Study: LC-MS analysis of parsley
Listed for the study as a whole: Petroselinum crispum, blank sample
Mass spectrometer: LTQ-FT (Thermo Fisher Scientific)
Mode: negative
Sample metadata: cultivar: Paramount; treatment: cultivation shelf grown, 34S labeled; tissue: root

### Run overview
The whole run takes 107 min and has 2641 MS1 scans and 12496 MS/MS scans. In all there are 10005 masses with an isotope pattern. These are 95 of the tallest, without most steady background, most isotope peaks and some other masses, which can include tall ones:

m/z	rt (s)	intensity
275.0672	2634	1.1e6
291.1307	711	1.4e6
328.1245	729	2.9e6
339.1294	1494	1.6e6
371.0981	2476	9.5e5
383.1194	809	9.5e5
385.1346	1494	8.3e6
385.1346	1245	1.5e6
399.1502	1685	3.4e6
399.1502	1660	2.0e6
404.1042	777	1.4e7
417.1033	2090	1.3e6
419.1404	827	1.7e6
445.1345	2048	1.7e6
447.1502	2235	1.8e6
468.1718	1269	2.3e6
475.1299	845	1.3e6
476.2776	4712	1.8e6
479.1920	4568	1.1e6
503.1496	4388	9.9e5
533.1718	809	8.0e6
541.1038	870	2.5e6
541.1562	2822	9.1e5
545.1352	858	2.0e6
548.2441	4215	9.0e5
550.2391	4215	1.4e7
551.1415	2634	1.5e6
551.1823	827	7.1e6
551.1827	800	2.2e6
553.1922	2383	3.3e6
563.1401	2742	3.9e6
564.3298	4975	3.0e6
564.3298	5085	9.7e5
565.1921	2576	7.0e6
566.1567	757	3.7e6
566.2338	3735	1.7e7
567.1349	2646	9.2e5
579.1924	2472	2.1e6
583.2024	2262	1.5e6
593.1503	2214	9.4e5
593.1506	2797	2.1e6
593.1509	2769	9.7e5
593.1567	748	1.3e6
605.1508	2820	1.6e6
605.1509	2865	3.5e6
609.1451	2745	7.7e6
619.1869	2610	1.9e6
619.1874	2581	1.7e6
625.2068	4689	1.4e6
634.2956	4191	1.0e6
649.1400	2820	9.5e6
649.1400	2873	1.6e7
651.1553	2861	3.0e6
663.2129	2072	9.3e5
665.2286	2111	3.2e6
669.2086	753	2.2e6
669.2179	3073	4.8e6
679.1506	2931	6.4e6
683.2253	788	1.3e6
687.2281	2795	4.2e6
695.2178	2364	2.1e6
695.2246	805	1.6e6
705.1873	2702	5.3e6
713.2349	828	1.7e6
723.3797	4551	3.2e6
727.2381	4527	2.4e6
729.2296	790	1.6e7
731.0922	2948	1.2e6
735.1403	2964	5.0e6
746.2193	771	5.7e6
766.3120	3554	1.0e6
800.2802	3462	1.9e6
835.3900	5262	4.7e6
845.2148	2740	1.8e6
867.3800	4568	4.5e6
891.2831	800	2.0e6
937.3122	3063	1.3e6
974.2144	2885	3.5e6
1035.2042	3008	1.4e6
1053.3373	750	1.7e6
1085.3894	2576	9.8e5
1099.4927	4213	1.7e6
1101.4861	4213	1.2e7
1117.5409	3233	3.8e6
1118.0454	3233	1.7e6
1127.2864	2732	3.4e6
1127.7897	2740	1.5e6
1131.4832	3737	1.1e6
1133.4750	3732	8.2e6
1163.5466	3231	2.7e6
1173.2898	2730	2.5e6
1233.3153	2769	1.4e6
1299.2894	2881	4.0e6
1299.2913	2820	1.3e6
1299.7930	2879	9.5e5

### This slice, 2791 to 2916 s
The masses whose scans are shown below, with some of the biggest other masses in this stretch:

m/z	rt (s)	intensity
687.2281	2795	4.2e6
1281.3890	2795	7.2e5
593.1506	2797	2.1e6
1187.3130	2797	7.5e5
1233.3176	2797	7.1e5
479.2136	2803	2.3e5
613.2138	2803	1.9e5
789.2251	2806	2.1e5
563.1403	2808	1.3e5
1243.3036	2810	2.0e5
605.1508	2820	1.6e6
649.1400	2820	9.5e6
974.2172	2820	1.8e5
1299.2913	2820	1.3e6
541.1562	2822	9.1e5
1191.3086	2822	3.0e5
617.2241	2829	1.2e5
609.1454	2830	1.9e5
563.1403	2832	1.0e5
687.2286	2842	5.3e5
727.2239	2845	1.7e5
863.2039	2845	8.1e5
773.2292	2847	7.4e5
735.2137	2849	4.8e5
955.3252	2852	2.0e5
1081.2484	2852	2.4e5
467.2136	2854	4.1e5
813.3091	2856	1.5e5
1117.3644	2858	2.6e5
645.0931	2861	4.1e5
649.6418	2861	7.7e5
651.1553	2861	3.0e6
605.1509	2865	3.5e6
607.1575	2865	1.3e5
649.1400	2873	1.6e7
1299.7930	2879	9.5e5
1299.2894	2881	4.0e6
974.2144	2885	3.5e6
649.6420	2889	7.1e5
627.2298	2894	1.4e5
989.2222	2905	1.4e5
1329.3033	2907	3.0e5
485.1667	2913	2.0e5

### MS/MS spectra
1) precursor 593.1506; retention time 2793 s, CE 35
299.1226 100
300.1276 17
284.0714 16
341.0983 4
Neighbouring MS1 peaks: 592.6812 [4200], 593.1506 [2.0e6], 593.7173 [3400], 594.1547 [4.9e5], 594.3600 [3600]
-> Ion formula probably C27H29O15-. This scan alone may not settle the call. Some main peaks are unassigned, so the spectrum may be mixed.

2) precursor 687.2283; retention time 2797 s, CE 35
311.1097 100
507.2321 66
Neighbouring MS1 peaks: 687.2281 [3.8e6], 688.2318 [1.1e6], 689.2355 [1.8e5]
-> Tentative formulas, best first: C28H40N4O14P-, score 0.11.

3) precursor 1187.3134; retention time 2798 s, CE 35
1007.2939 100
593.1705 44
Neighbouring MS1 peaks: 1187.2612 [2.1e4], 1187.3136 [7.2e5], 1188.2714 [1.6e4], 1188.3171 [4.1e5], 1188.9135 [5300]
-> [2M-H]- of C27H30O15; a weak lead is 3'-Methoxyapiin, COc1cc(-c2cc(=O)c3c(O)cc(OC4OC(CO)C(O)C(O)C4OC4OCC(O)(CO)C4O)cc3o2)ccc1O or something close to it. This ion alone may not settle the call. Estimated probability 0.67.
Peak assignments:
1007.2939: C53H51O20-

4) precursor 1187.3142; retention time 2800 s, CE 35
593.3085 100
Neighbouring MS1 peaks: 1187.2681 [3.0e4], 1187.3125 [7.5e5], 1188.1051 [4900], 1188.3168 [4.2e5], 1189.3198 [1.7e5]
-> Ion formula probably C54H59O30-. This ion alone may not settle the call. Some main peaks are unassigned, so the spectrum may be mixed.

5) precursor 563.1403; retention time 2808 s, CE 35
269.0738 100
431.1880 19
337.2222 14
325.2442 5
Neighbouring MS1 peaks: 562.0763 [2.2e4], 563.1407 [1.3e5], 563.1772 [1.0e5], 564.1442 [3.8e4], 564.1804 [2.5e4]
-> Ion formula probably C26H27O14-. This ion alone may not settle the call. Some main peaks are unassigned, so the spectrum may be mixed. The spectrum may be mixed.

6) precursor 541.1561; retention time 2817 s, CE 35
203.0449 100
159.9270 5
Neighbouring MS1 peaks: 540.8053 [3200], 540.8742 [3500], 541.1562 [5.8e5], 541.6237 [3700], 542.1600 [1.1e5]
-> The ion is C24H29O14-. This scan alone may not settle the call. Some main peaks are unassigned, so the spectrum may be mixed.

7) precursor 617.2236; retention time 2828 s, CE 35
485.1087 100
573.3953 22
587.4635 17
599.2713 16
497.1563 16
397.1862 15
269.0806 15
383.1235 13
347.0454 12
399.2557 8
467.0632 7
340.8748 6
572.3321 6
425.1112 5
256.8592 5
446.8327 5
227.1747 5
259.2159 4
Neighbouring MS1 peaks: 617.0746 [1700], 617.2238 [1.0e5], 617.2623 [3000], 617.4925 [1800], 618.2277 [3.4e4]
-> Ion formula probably C31H37O13-. Estimated probability 0.53.
Peak assignments:
397.1862: C20H29O8-
485.1087: C24H21O11- (C7H16O2 lost)

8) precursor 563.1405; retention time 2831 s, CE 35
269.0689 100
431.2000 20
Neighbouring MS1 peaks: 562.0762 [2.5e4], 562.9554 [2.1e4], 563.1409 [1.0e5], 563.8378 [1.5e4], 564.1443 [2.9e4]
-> The ion is C26H27O14-. This scan alone may not settle the call.

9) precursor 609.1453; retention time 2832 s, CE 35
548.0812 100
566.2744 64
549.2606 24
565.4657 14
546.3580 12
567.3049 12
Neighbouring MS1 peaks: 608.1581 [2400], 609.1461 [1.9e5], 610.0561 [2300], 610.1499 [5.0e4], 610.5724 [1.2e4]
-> Ion formula probably C27H29O16-. Some main peaks are unassigned, so the spectrum may be mixed.

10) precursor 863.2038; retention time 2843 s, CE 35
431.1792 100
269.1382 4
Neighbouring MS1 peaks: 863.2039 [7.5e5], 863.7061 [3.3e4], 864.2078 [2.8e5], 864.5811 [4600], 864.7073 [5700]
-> Ion formula probably C42H39O20-. Estimated probability 0.69.
Peak assignments:
431.1792: C34H23-

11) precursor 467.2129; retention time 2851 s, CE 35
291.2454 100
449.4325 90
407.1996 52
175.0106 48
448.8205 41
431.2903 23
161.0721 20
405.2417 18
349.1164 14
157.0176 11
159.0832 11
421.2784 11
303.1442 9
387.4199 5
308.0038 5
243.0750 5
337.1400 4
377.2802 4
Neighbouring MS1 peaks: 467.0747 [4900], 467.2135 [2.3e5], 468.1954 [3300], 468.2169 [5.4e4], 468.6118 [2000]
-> Ion formula probably C20H35O12-. This scan alone may not settle the call. Some main peaks are unassigned, so the spectrum may be mixed.

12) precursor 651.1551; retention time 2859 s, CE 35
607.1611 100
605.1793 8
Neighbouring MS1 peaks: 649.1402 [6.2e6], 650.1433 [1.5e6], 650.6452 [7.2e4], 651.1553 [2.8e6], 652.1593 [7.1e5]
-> The ion is C29H31O17-. This ion alone may not settle the call.

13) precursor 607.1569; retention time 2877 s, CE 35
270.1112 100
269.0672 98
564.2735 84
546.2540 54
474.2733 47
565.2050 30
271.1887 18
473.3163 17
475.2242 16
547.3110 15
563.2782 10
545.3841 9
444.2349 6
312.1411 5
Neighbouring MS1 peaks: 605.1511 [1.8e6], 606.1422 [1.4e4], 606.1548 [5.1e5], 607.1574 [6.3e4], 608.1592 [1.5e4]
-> Ion formula probably C28H29O15-. What was isolated is the M+2 isotope of that ion.

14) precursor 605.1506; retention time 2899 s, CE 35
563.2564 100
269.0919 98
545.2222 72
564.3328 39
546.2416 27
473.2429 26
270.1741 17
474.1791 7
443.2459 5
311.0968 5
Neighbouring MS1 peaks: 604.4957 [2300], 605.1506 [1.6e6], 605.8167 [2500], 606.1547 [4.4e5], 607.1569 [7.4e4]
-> The ion is C28H29O15-. This scan alone may not settle the call. Some main peaks are unassigned, so the spectrum may be mixed.

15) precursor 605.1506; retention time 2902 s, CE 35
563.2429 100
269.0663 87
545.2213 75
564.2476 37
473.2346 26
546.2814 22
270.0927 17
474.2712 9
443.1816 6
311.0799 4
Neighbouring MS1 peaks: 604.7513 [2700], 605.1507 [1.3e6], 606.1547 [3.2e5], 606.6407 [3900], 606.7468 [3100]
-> The ion is C28H29O15-. This scan alone may not settle the call. Some main peaks are unassigned, so the spectrum may be mixed.

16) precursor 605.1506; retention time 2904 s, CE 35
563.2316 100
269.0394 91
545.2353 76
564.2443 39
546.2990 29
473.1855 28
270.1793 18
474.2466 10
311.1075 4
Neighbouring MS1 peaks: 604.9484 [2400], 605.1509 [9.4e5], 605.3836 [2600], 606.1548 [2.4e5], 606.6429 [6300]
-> The ion is C28H29O15-. This scan alone may not settle the call. Some main peaks are unassigned, so the spectrum may be mixed.

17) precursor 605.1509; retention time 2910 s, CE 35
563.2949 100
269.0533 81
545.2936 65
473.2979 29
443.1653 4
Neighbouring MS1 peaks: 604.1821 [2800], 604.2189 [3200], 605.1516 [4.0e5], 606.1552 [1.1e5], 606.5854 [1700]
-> The ion is C28H29O15-. This scan alone may not settle the call. Some main peaks are unassigned, so the spectrum may be mixed.

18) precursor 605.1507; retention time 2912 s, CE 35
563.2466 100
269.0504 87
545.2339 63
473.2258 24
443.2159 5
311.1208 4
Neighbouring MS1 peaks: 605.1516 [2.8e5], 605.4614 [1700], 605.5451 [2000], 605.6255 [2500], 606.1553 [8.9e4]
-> The ion is C28H29O15-. This scan alone may not settle the call. Some main peaks are unassigned, so the spectrum may be mixed.

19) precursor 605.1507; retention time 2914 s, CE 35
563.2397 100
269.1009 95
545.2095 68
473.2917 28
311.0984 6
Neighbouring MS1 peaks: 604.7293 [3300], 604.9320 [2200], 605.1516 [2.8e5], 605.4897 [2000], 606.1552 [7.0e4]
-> The ion is C28H29O15-. This scan alone may not settle the call. Some main peaks are unassigned, so the spectrum may be mixed.

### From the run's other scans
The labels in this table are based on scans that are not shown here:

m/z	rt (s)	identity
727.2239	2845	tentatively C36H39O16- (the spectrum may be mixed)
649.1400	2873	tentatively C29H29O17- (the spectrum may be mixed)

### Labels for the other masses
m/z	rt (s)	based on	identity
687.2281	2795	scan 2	not assigned
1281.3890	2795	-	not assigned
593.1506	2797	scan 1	tentatively C27H29O15- (the spectrum may be mixed)
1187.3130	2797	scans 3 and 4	tentatively 3'-Methoxyapiin or an isomer, C27H30O15 [2M-H]-
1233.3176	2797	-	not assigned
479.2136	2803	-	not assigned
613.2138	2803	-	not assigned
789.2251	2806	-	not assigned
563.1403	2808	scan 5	tentatively C26H27O14- (the spectrum may be mixed)
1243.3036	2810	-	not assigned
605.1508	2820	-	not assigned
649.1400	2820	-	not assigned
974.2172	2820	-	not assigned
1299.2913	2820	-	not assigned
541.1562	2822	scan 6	probably C24H29O14- (the spectrum may be mixed)
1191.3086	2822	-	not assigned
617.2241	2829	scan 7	tentatively C31H37O13-
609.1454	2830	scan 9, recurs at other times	tentatively C27H29O16- (the spectrum may be mixed) (perhaps background, or a peak's tail)
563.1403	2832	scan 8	probably C26H27O14-
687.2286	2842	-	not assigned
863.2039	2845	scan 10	tentatively C42H39O20-
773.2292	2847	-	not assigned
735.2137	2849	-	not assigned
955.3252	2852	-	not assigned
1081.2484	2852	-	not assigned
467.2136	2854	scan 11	tentatively C20H35O12- (the spectrum may be mixed)
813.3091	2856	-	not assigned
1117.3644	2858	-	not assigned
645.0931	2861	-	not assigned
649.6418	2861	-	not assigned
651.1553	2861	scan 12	probably C29H31O17-
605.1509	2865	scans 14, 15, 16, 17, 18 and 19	probably C28H29O15- (the spectrum may be mixed)
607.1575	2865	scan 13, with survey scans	probably an isotope peak of 605.1509
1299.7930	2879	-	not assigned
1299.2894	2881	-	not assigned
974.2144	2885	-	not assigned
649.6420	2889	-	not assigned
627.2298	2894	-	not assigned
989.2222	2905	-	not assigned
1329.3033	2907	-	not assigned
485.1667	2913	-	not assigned